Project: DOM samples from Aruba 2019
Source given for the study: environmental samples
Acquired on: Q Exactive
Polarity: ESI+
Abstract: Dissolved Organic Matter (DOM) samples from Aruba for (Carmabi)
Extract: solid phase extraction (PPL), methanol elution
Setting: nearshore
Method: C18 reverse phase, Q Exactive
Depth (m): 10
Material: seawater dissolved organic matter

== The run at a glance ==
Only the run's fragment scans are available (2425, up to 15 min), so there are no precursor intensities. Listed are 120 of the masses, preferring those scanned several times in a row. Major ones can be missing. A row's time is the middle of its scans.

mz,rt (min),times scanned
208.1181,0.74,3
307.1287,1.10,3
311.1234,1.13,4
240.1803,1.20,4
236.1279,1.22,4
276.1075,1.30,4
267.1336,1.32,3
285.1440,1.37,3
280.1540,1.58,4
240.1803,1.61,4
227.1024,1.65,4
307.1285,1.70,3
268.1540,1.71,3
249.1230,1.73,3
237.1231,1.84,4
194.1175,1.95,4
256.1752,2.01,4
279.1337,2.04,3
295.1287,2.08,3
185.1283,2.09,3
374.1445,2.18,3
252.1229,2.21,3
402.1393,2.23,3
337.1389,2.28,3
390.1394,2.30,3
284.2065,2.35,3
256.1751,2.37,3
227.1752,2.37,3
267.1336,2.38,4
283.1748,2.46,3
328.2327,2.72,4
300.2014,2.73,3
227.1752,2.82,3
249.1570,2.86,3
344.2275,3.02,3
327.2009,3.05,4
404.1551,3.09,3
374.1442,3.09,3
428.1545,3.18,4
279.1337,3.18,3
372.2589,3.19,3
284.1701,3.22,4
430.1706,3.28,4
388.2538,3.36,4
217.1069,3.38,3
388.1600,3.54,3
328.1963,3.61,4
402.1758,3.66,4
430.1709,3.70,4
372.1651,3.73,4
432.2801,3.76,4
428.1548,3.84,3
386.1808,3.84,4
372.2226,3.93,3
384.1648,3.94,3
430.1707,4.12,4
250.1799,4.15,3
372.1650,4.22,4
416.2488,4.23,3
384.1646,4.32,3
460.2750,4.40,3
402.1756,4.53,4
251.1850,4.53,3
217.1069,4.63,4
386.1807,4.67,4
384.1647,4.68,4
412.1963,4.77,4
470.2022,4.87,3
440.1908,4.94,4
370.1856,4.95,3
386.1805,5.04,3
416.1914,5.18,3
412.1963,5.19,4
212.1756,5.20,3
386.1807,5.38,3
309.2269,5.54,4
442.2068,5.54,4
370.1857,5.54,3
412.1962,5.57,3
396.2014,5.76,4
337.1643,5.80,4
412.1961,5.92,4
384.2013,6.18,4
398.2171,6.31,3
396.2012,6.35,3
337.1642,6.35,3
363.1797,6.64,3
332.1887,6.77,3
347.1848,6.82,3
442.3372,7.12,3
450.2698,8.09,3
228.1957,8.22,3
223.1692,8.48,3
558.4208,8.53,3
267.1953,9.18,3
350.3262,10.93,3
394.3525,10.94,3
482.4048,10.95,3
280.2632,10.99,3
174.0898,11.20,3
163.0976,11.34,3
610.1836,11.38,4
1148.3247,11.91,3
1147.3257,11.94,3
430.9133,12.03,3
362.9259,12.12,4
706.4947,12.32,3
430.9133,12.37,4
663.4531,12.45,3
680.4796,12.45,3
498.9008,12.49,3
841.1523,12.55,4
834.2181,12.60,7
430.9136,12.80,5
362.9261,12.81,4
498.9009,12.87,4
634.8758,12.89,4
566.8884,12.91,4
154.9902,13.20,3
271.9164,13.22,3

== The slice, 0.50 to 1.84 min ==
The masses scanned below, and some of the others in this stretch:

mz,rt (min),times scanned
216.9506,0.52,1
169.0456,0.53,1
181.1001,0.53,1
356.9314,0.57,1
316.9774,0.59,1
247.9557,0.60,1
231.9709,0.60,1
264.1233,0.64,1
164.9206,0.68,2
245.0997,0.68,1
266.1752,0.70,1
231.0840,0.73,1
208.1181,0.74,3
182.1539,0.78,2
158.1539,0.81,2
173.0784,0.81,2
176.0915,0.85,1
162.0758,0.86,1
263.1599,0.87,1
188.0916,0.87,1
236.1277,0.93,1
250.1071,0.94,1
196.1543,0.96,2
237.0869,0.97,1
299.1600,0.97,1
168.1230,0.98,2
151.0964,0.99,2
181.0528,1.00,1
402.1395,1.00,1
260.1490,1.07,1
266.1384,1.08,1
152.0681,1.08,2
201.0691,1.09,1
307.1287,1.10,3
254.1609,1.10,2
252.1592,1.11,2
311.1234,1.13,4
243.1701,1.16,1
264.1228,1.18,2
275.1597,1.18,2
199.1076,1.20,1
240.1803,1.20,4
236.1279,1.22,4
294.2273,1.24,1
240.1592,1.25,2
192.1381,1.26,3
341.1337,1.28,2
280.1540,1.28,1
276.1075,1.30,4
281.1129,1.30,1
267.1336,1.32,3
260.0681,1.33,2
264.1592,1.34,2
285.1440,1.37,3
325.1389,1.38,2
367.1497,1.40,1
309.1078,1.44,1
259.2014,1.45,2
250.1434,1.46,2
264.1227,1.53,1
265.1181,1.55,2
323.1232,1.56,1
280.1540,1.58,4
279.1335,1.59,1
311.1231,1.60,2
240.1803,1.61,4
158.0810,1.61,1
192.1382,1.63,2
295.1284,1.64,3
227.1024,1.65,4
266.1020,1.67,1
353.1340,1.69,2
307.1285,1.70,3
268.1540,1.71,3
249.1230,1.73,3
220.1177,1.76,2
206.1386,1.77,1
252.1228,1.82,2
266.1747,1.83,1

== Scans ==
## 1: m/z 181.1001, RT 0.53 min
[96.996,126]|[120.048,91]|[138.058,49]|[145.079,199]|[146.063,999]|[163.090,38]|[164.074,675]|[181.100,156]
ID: C6H17N2O2S+; most likely C6H16N2O2S as [M+H]+. No structure assigned.
Peak formulas, by exact mass:
- 120.048 = C4H10NOS+ (loss of C2H7NO)
- 138.058 = C4H12NO2S+ (loss of C2H5N)
- 145.079 = C6H13N2S+ (loss of 2 H2O)
- 146.063 = C6H12NOS+ (loss of H2O + NH3)
- 164.074 = C6H14NO2S+ (loss of NH3)
- 181.100 = C6H17N2O2S+ (precursor)

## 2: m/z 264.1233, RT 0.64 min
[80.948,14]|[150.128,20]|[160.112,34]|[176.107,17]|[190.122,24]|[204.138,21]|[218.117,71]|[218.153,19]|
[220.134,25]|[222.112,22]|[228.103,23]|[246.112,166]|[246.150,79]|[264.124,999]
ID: The ion is C14H18NO4+.
Peak formulas, by exact mass:
- 150.128 = C10H16N+ (loss of C4H2O4)
- 160.112 = C11H14N+ (loss of C3H4O4)
- 176.107 = C11H14NO+ (loss of C3H4O3)
- 190.122 = C12H16NO+ (loss of C2H2O3)
- 218.117 = C13H16NO2+ (loss of CH2O2)
- 220.134 = C13H18NO2+ (loss of CO2)
- 222.112 = C12H16NO3+ (loss of C2H2O)
- 228.103 = C14H14NO2+ (loss of 2 H2O)
- 246.112 = C14H16NO3+ (loss of H2O)
- 264.124 = C14H18NO4+ (precursor)

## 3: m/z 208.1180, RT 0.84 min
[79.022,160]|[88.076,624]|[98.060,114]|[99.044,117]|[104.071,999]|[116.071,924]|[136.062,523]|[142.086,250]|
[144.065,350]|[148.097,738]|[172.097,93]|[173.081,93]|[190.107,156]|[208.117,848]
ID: The ion is C8H18NO5+.
Peak formulas, by exact mass:
- 88.076 = C4H10NO+ (loss of C4H8O4)
- 98.060 = C5H8NO+
- 99.044 = C5H7O2+
- 104.071 = C4H10NO2+ (loss of C4H8O3)
- 116.071 = C5H10NO2+ (loss of C3H8O3)
- 142.086 = C7H12NO2+
- 144.065 = C6H10NO3+
- 148.097 = C6H14NO3+ (loss of C2H4O2)
- 172.097 = C8H14NO3+ (loss of 2 H2O)
- 173.081 = C8H13O4+ (loss of H2O + NH3)
- 190.107 = C8H16NO4+ (loss of H2O)
- 208.117 = C8H18NO5+ (precursor)

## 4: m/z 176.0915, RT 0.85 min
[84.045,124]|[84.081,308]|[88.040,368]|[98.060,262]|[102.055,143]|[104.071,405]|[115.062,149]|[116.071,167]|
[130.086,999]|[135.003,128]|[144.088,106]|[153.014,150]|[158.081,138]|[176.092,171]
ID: C7H14NO4+; most likely C7H13NO4 as [M+H]+. No structure assigned. Class: Carboxylic acids and derivatives.
Peak formulas, by exact mass:
- 84.045 = C4H6NO+ (loss of C3H8O3)
- 84.081 = C5H10N+ (loss of C2H4O4)
- 88.040 = C3H6NO2+ (loss of C4H8O2)
- 98.060 = C5H8NO+ (loss of C2H6O3)
- 102.055 = C4H8NO2+ (loss of C3H6O2)
- 104.071 = C4H10NO2+ (loss of C3H4O2)
- 116.071 = C5H10NO2+ (loss of C2H4O2)
- 130.086 = C6H12NO2+ (loss of CH2O2)
- 158.081 = C7H12NO3+ (loss of H2O)
- 176.092 = C7H14NO4+ (precursor)

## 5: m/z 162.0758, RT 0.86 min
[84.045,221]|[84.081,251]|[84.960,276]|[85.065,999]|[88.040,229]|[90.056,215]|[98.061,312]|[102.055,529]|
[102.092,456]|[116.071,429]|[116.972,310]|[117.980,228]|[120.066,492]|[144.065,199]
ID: The ion is C6H12NO4+.
Peak formulas, by exact mass:
- 84.045 = C4H6NO+ (loss of C2H6O3)
- 84.081 = C5H10N+ (loss of CH2O4)
- 85.065 = C5H9O+ (loss of CH3NO3)
- 88.040 = C3H6NO2+ (loss of C3H6O2)
- 90.056 = C3H8NO2+ (loss of C3H4O2)
- 98.061 = C5H8NO+ (loss of CH2O2 + H2O)
- 102.055 = C4H8NO2+ (loss of C2H4O2)
- 116.071 = C5H10NO2+ (loss of CH2O2)
- 120.066 = C4H10NO3+ (loss of C2H2O)
- 144.065 = C6H10NO3+ (loss of H2O)

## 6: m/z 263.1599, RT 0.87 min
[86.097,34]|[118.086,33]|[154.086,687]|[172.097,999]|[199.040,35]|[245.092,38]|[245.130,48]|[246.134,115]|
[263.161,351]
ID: C11H23N2O5+; most likely C11H22N2O5 as [M+H]+. No structure assigned.
Peak formulas, by exact mass:
- 154.086 = C8H12NO2+
- 172.097 = C8H14NO3+ (loss of C3H9NO2)
- 246.134 = C11H20NO5+ (loss of NH3)
- 263.161 = C11H23N2O5+ (precursor)

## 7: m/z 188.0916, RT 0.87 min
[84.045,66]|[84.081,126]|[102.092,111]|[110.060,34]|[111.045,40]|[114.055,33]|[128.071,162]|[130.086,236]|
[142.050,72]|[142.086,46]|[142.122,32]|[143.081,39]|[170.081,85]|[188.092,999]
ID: C8H14NO4+; most likely C8H13NO4 as [M+H]+. No structure assigned.
Peak formulas, by exact mass:
- 84.045 = C4H6NO+ (loss of C4H8O3)
- 84.081 = C5H10N+ (loss of C3H4O4)
- 102.092 = C5H12NO+ (loss of C3H2O3)
- 110.060 = C6H8NO+ (loss of C2H6O3)
- 111.045 = C6H7O2+ (loss of C2H7NO2)
- 114.055 = C5H8NO2+ (loss of C3H6O2)
- 128.071 = C6H10NO2+ (loss of C2H4O2)
- 130.086 = C6H12NO2+ (loss of C2H2O2)
- 142.050 = C6H8NO3+ (loss of C2H6O)
- 142.086 = C7H12NO2+ (loss of CH2O2)
- 170.081 = C8H12NO3+ (loss of H2O)
- 188.092 = C8H14NO4+ (precursor)

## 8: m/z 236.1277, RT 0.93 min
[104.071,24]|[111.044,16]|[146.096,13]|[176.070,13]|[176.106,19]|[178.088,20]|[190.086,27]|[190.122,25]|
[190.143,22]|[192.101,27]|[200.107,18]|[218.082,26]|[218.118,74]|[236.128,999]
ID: The ion is C13H18NO3+.
Peak formulas, by exact mass:
- 104.071 = C4H10NO2+ (loss of C9H8O)
- 111.044 = C6H7O2+ (loss of C7H11NO)
- 146.096 = C10H12N+ (loss of C3H6O3)
- 176.070 = C10H10NO2+ (loss of C3H8O)
- 176.106 = C11H14NO+ (loss of C2H4O2)
- 190.086 = C11H12NO2+ (loss of C2H6O)
- 190.122 = C12H16NO+ (loss of CH2O2)
- 192.101 = C11H14NO2+ (loss of C2H4O)
- 200.107 = C13H14NO+ (loss of 2 H2O)
- 218.118 = C13H16NO2+ (loss of H2O)
- 236.128 = C13H18NO3+ (precursor)

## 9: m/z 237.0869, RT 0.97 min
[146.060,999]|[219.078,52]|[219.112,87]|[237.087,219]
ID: The ion is C11H13N2O4+.
Ranked candidates for C11H12N2O4 [M+H]+:
- 3-(3-hydroxy-2-oxo-2,3-dihydro-1H-indol-3-yl)-alanine, NC(CC1(O)C(=O)Nc2ccccc21)C(=O)O, p=0.34
- O=C(O)C(Cc1c[nH]c2ccc(O)cc12)NO, p=0.06
- Formylkynurenine, NC(CC(=O)c1ccccc1NC=O)C(=O)O, p=0.04
- none of these, p=0.56
Peak formulas, by exact mass:
- 146.060 = C9H8NO+ (loss of C2H5NO3)
- 237.087 = C11H13N2O4+ (precursor)

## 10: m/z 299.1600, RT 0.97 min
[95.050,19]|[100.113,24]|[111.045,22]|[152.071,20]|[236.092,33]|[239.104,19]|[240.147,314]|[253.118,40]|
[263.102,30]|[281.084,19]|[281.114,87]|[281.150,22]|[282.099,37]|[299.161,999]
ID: Tentative composition C14H23N2O5+.
Peak formulas, by exact mass:
- 95.050 = C6H7O+
- 100.113 = C6H14N+ (loss of C8H9NO5)
- 111.045 = C6H7O2+ (loss of C8H16N2O3)
- 152.071 = C8H10NO2+ (loss of C6H13NO3)
- 236.092 = C12H14NO4+
- 239.104 = C11H15N2O4+ (loss of C3H8O)
- 240.147 = C12H20N2O3+•
- 253.118 = C12H17N2O4+ (loss of C2H6O)
- 281.150 = C14H21N2O4+ (loss of H2O)
- 299.161 = C14H23N2O5+ (precursor)

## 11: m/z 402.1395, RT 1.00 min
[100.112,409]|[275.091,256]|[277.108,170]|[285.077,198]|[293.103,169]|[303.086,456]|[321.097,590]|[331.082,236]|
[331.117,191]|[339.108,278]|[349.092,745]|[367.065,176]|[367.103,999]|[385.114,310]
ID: The ion is C17H24NO10+.
Peak formulas, by exact mass:
- 275.091 = C15H15O5+
- 277.108 = C15H17O5+ (loss of C2H7NO5)
- 285.077 = C16H13O5+
- 293.103 = C15H17O6+ (loss of C2H7NO4)
- 303.086 = C16H15O6+
- 321.097 = C16H17O7+
- 331.082 = C17H15O7+
- 339.108 = C16H19O8+ (loss of CH5NO2)
- 349.092 = C17H17O8+ (loss of 2 H2O + NH3)
- 367.103 = C17H19O9+ (loss of H2O + NH3)
- 385.114 = C17H21O10+ (loss of NH3)

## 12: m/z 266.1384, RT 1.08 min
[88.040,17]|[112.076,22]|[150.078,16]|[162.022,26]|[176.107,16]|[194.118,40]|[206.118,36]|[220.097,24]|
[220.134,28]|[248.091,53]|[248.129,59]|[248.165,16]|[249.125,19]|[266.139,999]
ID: The ion is C14H20NO4+.
Peak formulas, by exact mass:
- 88.040 = C3H6NO2+ (loss of C11H14O2)
- 112.076 = C6H10NO+ (loss of C8H10O3)
- 176.107 = C11H14NO+ (loss of C3H6O3)
- 194.118 = C11H16NO2+ (loss of C3H4O2)
- 206.118 = C12H16NO2+ (loss of C2H4O2)
- 220.097 = C12H14NO3+ (loss of C2H6O)
- 220.134 = C13H18NO2+ (loss of CH2O2)
- 248.129 = C14H18NO3+ (loss of H2O)
- 266.139 = C14H20NO4+ (precursor)

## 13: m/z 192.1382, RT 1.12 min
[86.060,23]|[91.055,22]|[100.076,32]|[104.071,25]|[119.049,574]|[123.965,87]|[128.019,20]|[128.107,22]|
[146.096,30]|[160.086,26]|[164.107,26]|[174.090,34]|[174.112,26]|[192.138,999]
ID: The ion is C12H18NO+.
Peak formulas, by exact mass:
- 86.060 = C4H8NO+ (loss of C8H10)
- 100.076 = C5H10NO+ (loss of C7H8)
- 119.049 = C8H7O+ (loss of C4H11N)
- 146.096 = C10H12N+ (loss of C2H6O)
- 164.107 = C10H14NO+ (loss of C2H4)
- 192.138 = C12H18NO+ (precursor)

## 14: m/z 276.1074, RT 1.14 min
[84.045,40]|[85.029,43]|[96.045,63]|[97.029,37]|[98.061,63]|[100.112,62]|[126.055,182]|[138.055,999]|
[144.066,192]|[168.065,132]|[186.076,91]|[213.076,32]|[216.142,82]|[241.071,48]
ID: The ion is C11H18NO7+. Class: Organooxygen compounds.
Peak formulas, by exact mass:
- 84.045 = C4H6NO+ (loss of C7H12O6)
- 85.029 = C4H5O2+ (loss of C7H13NO5)
- 96.045 = C5H6NO+ (loss of C6H12O6)
- 98.061 = C5H8NO+ (loss of C6H10O6)
- 100.112 = C6H14N+ (loss of C5H4O7)
- 126.055 = C6H8NO2+ (loss of C5H10O5)
- 138.055 = C7H8NO2+ (loss of C4H10O5)
- 144.066 = C6H10NO3+ (loss of C5H8O4)
- 168.065 = C8H10NO3+ (loss of C3H8O4)
- 186.076 = C8H12NO4+ (loss of C3H6O3)
- 241.071 = C11H13O6+ (loss of H2O + NH3)

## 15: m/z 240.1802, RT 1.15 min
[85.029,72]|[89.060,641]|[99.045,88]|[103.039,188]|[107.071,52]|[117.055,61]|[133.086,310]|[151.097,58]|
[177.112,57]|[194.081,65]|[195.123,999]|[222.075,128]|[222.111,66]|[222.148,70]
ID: C10H26NO5+; most likely C10H22O5 as [M+NH4]+. No structure assigned. Class: Organooxygen compounds.
Ranked candidates for C10H22O5 [M+NH4]+:
- 3,6,9,12-Tetraoxatetradecan-1-ol, CCOCCOCCOCCOCCO, p=0.43
- none of these, p=0.57
Peak formulas, by exact mass:
- 85.029 = C4H5O2+
- 89.060 = C4H9O2+
- 99.045 = C5H7O2+
- 103.039 = C4H7O3+
- 107.071 = C4H11O3+ (loss of C6H15NO2)
- 117.055 = C5H9O3+
- 151.097 = C6H15O4+ (loss of C4H11NO)
- 177.112 = C8H17O4+
- 195.123 = C8H19O5+ (loss of C2H7N)

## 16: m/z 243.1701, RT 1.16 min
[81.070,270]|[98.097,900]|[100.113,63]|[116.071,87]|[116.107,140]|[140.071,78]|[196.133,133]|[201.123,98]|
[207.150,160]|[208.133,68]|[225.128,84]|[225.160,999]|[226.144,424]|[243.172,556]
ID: The ion is C12H23N2O3+.
Peak formulas, by exact mass:
- 81.070 = C6H9+ (loss of C6H14N2O3)
- 98.097 = C6H12N+ (loss of C6H11NO3)
- 100.113 = C6H14N+ (loss of C6H9NO3)
- 116.071 = C5H10NO2+ (loss of C7H13NO)
- 116.107 = C6H14NO+ (loss of C6H9NO2)
- 140.071 = C7H10NO2+ (loss of C5H13NO)
- 196.133 = C11H18NO2+ (loss of CH5NO)
- 201.123 = C9H17N2O3+ (loss of C3H6)
- 207.150 = C12H19N2O+ (loss of 2 H2O)
- 208.133 = C12H18NO2+ (loss of H2O + NH3)
- 225.160 = C12H21N2O2+ (loss of H2O)
- 226.144 = C12H20NO3+ (loss of NH3)
- 243.172 = C12H23N2O3+ (precursor)

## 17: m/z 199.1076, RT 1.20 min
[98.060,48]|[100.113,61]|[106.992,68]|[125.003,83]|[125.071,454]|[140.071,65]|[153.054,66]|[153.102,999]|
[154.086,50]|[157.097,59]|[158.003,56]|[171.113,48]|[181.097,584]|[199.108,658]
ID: The ion is C9H15N2O3+.
Peak formulas, by exact mass:
- 98.060 = C5H8NO+ (loss of C4H7NO2)
- 100.113 = C6H14N+ (loss of C3HNO3)
- 125.071 = C6H9N2O+ (loss of C3H6O2)
- 140.071 = C7H10NO2+ (loss of C2H5NO)
- 153.054 = C8H9O3+ (loss of CH6N2)
- 153.102 = C8H13N2O+ (loss of CH2O2)
- 154.086 = C8H12NO2+ (loss of CH3NO)
- 157.097 = C7H13N2O2+ (loss of C2H2O)
- 171.113 = C8H15N2O2+ (loss of CO)
- 181.097 = C9H13N2O2+ (loss of H2O)
- 199.108 = C9H15N2O3+ (precursor)

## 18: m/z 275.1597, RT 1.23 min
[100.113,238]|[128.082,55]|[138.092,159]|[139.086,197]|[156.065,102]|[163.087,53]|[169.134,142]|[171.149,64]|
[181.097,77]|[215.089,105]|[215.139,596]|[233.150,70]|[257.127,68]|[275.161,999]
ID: C12H23N2O5+; most likely C12H22N2O5 as [M+H]+. No structure assigned.
Ranked candidates for C12H22N2O5 [M+H]+:
- CC(=O)NCCCCCNC(CCC(=O)O)C(=O)O, p=0.26
- CC(=O)NCCCCNC(CCCC(=O)O)C(=O)O, p=0.09
- none of these, p=0.65
Peak formulas, by exact mass:
- 100.113 = C6H14N+ (loss of C6H9NO5)
- 138.092 = C8H12NO+ (loss of C4H11NO4)
- 139.086 = C7H11N2O+ (loss of C5H12O4)
- 156.065 = C7H10NO3+ (loss of C5H13NO2)
- 163.087 = C9H11N2O+
- 169.134 = C9H17N2O+ (loss of C3H6O4)
- 171.149 = C9H19N2O+ (loss of C3H4O4)
- 181.097 = C9H13N2O2+
- 215.139 = C10H19N2O3+ (loss of C2H4O2)
- 233.150 = C10H21N2O4+ (loss of C2H2O)
- 275.161 = C12H23N2O5+ (precursor)

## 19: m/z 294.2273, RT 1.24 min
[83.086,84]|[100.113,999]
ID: C14H32NO5+; most likely C14H31NO5 as [M+H]+. No structure assigned. Class: Organooxygen compounds.
Ranked candidates for C14H31NO5 [M+H]+:
- NCCCCCCOCCOCCOCCOCCO (in silico), p=0.14
- none of these, p=0.86
Peak formulas, by exact mass:
- 83.086 = C6H11+
- 100.113 = C6H14N+ (loss of C8H18O5)

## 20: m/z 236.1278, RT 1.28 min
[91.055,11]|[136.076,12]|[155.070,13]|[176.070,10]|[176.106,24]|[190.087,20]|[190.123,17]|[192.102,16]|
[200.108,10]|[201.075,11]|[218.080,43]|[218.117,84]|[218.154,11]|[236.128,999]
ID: The ion is C13H18NO3+.
Peak formulas, by exact mass:
- 91.055 = C7H7+ (loss of C6H11NO3)
- 136.076 = C8H10NO+ (loss of C5H8O2)
- 155.070 = C8H11O3+ (loss of C5H7N)
- 176.070 = C10H10NO2+ (loss of C3H8O)
- 176.106 = C11H14NO+ (loss of C2H4O2)
- 190.087 = C11H12NO2+ (loss of C2H6O)
- 190.123 = C12H16NO+ (loss of CH2O2)
- 192.102 = C11H14NO2+ (loss of C2H4O)
- 218.117 = C13H16NO2+ (loss of H2O)
- 236.128 = C13H18NO3+ (precursor)

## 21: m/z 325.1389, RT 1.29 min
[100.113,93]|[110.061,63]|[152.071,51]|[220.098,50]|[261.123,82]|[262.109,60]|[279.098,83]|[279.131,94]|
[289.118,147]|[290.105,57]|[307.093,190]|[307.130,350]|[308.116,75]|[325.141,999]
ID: The ion is C15H21N2O6+.
Peak formulas, by exact mass:
- 100.113 = C6H14N+
- 110.061 = C6H8NO+
- 152.071 = C8H10NO2+ (loss of C7H11NO4)
- 220.098 = C12H14NO3+ (loss of C3H7NO3)
- 261.123 = C14H17N2O3+ (loss of CH2O2 + H2O)
- 279.098 = C13H15N2O5+ (loss of C2H6O)
- 289.118 = C15H17N2O4+ (loss of 2 H2O)
- 307.130 = C15H19N2O5+ (loss of H2O)
- 325.141 = C15H21N2O6+ (precursor)

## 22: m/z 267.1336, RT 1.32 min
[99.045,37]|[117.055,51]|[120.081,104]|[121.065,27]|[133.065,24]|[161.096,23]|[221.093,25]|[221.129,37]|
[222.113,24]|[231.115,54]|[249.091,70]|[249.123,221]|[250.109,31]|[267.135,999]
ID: The ion is C13H19N2O4+.
Peak formulas, by exact mass:
- 99.045 = C5H7O2+ (loss of C8H12N2O2)
- 117.055 = C5H9O3+ (loss of C8H10N2O)
- 120.081 = C8H10N+ (loss of C5H9NO4)
- 121.065 = C8H9O+ (loss of C5H10N2O3)
- 133.065 = C9H9O+ (loss of C4H10N2O3)
- 161.096 = C11H13O+ (loss of C2H6N2O3)
- 221.093 = C11H13N2O3+ (loss of C2H6O)
- 221.129 = C12H17N2O2+ (loss of CH2O2)
- 222.113 = C12H16NO3+ (loss of CH3NO)
- 249.123 = C13H17N2O3+ (loss of H2O)
- 250.109 = C13H16NO4+ (loss of NH3)
- 267.135 = C13H19N2O4+ (precursor)

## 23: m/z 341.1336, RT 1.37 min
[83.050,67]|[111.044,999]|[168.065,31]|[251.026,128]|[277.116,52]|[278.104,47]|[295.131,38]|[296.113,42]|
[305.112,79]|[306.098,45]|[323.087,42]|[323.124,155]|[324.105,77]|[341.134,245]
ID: The ion is C15H21N2O7+. Class: Carboxylic acids and derivatives.
Ranked candidates for C15H20N2O7 [M+H]+:
- O=C(O)C(CC(=O)N1CCCC1C(=O)O)NCc1ccc(CO)o1 (in silico), p=0.10
- none of these, p=0.90
Peak formulas, by exact mass:
- 83.050 = C5H7O+
- 111.044 = C6H7O2+
- 278.104 = C14H16NO5+ (loss of CH5NO2)
- 296.113 = C14H18NO6+ (loss of CH3NO)
- 306.098 = C15H16NO6+ (loss of H2O + NH3)
- 323.124 = C15H19N2O6+ (loss of H2O)
- 341.134 = C15H21N2O7+ (precursor)

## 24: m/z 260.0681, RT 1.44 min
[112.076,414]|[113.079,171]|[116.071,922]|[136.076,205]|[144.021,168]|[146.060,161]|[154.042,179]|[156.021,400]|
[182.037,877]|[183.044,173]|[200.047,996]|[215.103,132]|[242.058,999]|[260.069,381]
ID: Tentative composition C11H15ClNO4+.
Peak formulas, by exact mass:
- 112.076 = C6H10NO+ (loss of C5H5ClO3)
- 116.071 = C5H10NO2+ (loss of C6H5ClO2)
- 136.076 = C8H10NO+ (loss of C3H5ClO3)
- 144.021 = C6H7ClNO+ (loss of C5H8O3)
- 146.060 = C9H8NO+
- 154.042 = C8H9ClN+ (loss of C3H6O4)
- 156.021 = C7H7ClNO+ (loss of C4H8O3)
- 182.037 = C9H9ClNO+ (loss of C2H6O3)
- 183.044 = C9H10ClNO+•
- 200.047 = C9H11ClNO2+ (loss of C2H4O2)
- 242.058 = C11H13ClNO3+ (loss of H2O)
- 260.069 = C11H15ClNO4+ (precursor)

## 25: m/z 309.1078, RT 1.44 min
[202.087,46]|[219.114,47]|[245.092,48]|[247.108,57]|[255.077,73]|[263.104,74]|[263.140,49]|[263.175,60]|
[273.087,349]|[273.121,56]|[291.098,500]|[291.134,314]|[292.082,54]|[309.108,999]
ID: The ion is C14H17N2O6+.
Peak formulas, by exact mass:
- 202.087 = C12H12NO2+ (loss of C2H5NO4)
- 219.114 = C12H15N2O2+ (loss of C2H2O4)
- 245.092 = C13H13N2O3+ (loss of CH2O2 + H2O)
- 247.108 = C13H15N2O3+ (loss of CH2O3)
- 255.077 = C14H11N2O3+ (loss of 3 H2O)
- 273.087 = C14H13N2O4+ (loss of 2 H2O)
- 291.098 = C14H15N2O5+ (loss of H2O)
- 292.082 = C14H14NO6+ (loss of NH3)
- 309.108 = C14H17N2O6+ (precursor)

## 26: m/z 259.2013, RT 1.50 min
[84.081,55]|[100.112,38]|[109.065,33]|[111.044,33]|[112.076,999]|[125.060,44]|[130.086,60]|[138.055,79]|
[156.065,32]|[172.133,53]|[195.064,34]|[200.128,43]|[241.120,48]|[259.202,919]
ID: The ion is C13H27N2O3+.
Peak formulas, by exact mass:
- 84.081 = C5H10N+ (loss of C8H17NO3)
- 112.076 = C6H10NO+ (loss of C7H17NO2)
- 125.060 = C7H9O2+
- 130.086 = C6H12NO2+ (loss of C7H15NO)
- 138.055 = C7H8NO2+
- 172.133 = C9H18NO2+ (loss of C4H9NO)
- 200.128 = C10H18NO3+ (loss of C3H9N)
- 259.202 = C13H27N2O3+ (precursor)

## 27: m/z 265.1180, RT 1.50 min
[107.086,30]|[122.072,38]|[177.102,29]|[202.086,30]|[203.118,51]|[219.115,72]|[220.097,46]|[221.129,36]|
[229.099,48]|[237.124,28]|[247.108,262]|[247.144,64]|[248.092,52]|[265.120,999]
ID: Tentative composition C13H17N2O4+.
Peak formulas, by exact mass:
- 107.086 = C8H11+ (loss of C5H6N2O4)
- 177.102 = C10H13N2O+ (loss of C3H4O3)
- 202.086 = C12H12NO2+ (loss of CH5NO2)
- 203.118 = C12H15N2O+ (loss of CH2O3)
- 220.097 = C12H14NO3+ (loss of CH3NO)
- 221.129 = C12H17N2O2+ (loss of CO2)
- 237.124 = C12H17N2O3+ (loss of CO)
- 247.108 = C13H15N2O3+ (loss of H2O)
- 248.092 = C13H14NO4+ (loss of NH3)
- 265.120 = C13H17N2O4+ (precursor)

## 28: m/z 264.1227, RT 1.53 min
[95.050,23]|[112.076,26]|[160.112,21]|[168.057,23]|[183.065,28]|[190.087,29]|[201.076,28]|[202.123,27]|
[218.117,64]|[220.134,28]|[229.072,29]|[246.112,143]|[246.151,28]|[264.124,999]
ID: The ion is C14H18NO4+.
Peak formulas, by exact mass:
- 95.050 = C6H7O+ (loss of C8H11NO3)
- 112.076 = C6H10NO+ (loss of C8H8O3)
- 160.112 = C11H14N+ (loss of C3H4O4)
- 168.057 = C12H8O+•
- 183.065 = C9H11O4+ (loss of C5H7N)
- 190.087 = C11H12NO2+ (loss of C3H6O2)
- 202.123 = C13H16NO+ (loss of CH2O3)
- 218.117 = C13H16NO2+ (loss of CH2O2)
- 220.134 = C13H18NO2+ (loss of CO2)
- 246.112 = C14H16NO3+ (loss of H2O)
- 264.124 = C14H18NO4+ (precursor)

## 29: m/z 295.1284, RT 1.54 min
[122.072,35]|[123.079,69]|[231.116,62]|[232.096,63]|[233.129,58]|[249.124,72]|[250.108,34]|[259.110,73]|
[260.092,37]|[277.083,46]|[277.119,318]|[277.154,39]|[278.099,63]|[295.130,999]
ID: The ion is C14H19N2O5+.
Peak formulas, by exact mass:
- 122.072 = C8H10O+•
- 233.129 = C13H17N2O2+ (loss of CH2O3)
- 249.124 = C13H17N2O3+ (loss of CH2O2)
- 250.108 = C13H16NO4+ (loss of CH3NO)
- 260.092 = C14H14NO4+ (loss of H2O + NH3)
- 277.119 = C14H17N2O4+ (loss of H2O)
- 295.130 = C14H19N2O5+ (precursor)

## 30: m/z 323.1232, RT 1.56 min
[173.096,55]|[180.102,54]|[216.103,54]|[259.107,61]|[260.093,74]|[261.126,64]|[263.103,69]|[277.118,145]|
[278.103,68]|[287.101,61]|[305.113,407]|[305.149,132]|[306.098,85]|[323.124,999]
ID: The ion is C15H19N2O6+.
Peak formulas, by exact mass:
- 173.096 = C12H13O+ (loss of C3H6N2O5)
- 180.102 = C10H14NO2+ (loss of C5H5NO4)
- 216.103 = C13H14NO2+ (loss of C2H5NO4)
- 259.107 = C14H15N2O3+ (loss of CH2O2 + H2O)
- 260.093 = C14H14NO4+ (loss of CH5NO2)
- 263.103 = C13H15N2O4+ (loss of C2H4O2)
- 277.118 = C14H17N2O4+ (loss of CH2O2)
- 278.103 = C14H16NO5+ (loss of CH3NO)
- 305.113 = C15H17N2O5+ (loss of H2O)
- 306.098 = C15H16NO6+ (loss of NH3)
- 323.124 = C15H19N2O6+ (precursor)

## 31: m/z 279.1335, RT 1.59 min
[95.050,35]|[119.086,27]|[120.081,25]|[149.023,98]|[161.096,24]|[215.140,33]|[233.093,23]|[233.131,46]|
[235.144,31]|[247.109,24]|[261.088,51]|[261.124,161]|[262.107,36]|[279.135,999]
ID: The ion is C14H19N2O4+.
Peak formulas, by exact mass:
- 95.050 = C6H7O+ (loss of C8H12N2O3)
- 119.086 = C9H11+ (loss of C5H8N2O4)
- 120.081 = C8H10N+ (loss of C6H9NO4)
- 149.023 = C8H5O3+ (loss of C6H14N2O)
- 161.096 = C11H13O+ (loss of C3H6N2O3)
- 233.093 = C12H13N2O3+ (loss of C2H6O)
- 235.144 = C13H19N2O2+ (loss of CO2)
- 247.109 = C13H15N2O3+ (loss of CH4O)
- 261.124 = C14H17N2O3+ (loss of H2O)
- 262.107 = C14H16NO4+ (loss of NH3)
- 279.135 = C14H19N2O4+ (precursor)

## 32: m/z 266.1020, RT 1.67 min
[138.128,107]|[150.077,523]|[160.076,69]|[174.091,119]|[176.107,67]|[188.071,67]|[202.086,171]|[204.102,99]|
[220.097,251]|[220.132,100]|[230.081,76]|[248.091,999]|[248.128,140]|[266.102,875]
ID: C13H16NO5+; most likely C13H15NO5 as [M+H]+. No structure assigned. This scan alone may not settle the call.
Peak formulas, by exact mass:
- 160.076 = C10H10NO+ (loss of C3H6O4)
- 174.091 = C11H12NO+ (loss of C2H4O4)
- 176.107 = C11H14NO+ (loss of C2H2O4)
- 188.071 = C11H10NO2+ (loss of C2H6O3)
- 202.086 = C12H12NO2+ (loss of CH2O2 + H2O)
- 204.102 = C12H14NO2+ (loss of CH2O3)
- 220.097 = C12H14NO3+ (loss of CH2O2)
- 230.081 = C13H12NO3+ (loss of 2 H2O)
- 248.091 = C13H14NO4+ (loss of H2O)
- 266.102 = C13H16NO5+ (precursor)

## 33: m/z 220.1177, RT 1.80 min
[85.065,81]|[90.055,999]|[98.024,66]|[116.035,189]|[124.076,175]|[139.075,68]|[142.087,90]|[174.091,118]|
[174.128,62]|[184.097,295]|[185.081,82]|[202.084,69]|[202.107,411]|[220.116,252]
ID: The ion is C9H18NO5+.
Peak formulas, by exact mass:
- 85.065 = C5H9O+ (loss of C4H9NO4)
- 90.055 = C3H8NO2+ (loss of C6H10O3)
- 98.024 = C4H4NO2+
- 116.035 = C4H6NO3+ (loss of C5H12O2)
- 124.076 = C7H10NO+
- 139.075 = C8H11O2+
- 142.087 = C7H12NO2+ (loss of C2H6O3)
- 184.097 = C9H14NO3+ (loss of 2 H2O)
- 185.081 = C9H13O4+ (loss of H2O + NH3)
- 202.107 = C9H16NO4+ (loss of H2O)
- 220.116 = C9H18NO5+ (precursor)

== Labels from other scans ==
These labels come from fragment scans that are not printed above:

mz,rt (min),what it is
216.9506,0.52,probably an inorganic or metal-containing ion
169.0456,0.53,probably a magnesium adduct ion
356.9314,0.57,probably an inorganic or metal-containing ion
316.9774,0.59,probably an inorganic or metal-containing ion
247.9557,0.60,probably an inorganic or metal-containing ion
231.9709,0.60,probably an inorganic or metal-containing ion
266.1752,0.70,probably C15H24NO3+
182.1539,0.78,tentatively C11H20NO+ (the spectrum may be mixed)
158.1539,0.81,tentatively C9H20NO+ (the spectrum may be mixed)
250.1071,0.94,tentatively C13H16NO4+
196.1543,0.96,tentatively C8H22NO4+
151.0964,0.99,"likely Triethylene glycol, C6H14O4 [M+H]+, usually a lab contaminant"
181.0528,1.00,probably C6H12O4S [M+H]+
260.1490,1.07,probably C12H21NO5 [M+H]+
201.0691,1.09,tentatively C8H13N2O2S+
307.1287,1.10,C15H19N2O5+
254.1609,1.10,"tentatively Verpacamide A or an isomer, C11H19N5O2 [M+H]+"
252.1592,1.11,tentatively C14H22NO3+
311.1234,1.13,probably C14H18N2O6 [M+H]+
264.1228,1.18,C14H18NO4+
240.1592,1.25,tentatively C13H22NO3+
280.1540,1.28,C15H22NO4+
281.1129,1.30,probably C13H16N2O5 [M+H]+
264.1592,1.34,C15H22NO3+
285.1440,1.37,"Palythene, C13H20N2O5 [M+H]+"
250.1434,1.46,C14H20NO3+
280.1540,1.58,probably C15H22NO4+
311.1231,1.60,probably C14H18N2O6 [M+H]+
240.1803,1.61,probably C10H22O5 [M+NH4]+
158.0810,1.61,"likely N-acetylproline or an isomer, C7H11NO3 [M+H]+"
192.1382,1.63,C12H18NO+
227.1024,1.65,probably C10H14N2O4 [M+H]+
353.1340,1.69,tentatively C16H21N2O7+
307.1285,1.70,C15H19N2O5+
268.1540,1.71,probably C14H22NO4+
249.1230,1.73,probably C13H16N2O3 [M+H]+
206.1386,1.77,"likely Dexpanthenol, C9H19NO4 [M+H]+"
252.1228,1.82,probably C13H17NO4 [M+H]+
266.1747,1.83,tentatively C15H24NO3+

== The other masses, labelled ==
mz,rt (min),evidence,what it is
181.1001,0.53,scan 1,probably C6H16N2O2S [M+H]+
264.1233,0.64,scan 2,C14H18NO4+
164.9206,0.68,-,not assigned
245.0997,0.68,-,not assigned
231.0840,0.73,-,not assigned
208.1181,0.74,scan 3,C8H18NO5+
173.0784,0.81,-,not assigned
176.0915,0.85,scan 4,probably C7H13NO4 [M+H]+
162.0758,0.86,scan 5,C6H12NO4+
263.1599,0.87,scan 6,probably C11H22N2O5 [M+H]+
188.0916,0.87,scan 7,probably C8H13NO4 [M+H]+
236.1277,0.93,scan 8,C13H18NO3+
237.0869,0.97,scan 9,C11H13N2O4+
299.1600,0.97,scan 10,tentatively C14H23N2O5+
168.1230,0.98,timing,"probably [M+NH4]+ of the molecule that gives 151.0964 (likely Triethylene glycol), usually a lab contaminant"
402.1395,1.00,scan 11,C17H24NO10+
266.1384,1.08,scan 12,C14H20NO4+
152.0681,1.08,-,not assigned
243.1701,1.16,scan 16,C12H23N2O3+
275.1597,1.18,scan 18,probably C12H22N2O5 [M+H]+
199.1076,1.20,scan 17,C9H15N2O3+
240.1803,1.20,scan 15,probably C10H22O5 [M+NH4]+
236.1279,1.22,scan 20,C13H18NO3+
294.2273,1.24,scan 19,probably C14H31NO5 [M+H]+
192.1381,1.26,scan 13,C12H18NO+
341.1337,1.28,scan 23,C15H21N2O7+
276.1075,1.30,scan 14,C11H18NO7+
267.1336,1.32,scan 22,C13H19N2O4+
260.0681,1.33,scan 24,tentatively C11H15ClNO4+
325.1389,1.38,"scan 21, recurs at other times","C15H21N2O6+ (perhaps background, or a peak's tail)"
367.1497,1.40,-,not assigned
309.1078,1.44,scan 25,C14H17N2O6+
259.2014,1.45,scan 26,C13H27N2O3+
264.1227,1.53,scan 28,C14H18NO4+
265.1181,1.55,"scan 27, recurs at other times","tentatively C13H17N2O4+ (perhaps background, or a peak's tail)"
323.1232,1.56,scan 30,C15H19N2O6+
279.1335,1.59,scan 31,C14H19N2O4+
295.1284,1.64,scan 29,C14H19N2O5+
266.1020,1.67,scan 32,probably C13H15NO5 [M+H]+
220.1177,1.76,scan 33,C9H18NO5+

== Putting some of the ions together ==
- At 0.99 min, 2 masses probably come from one molecule, likely Triethylene glycol (C6H14O4), usually a lab contaminant: 151.0964 [M+H]+ and 168.1230 [M+NH4]+.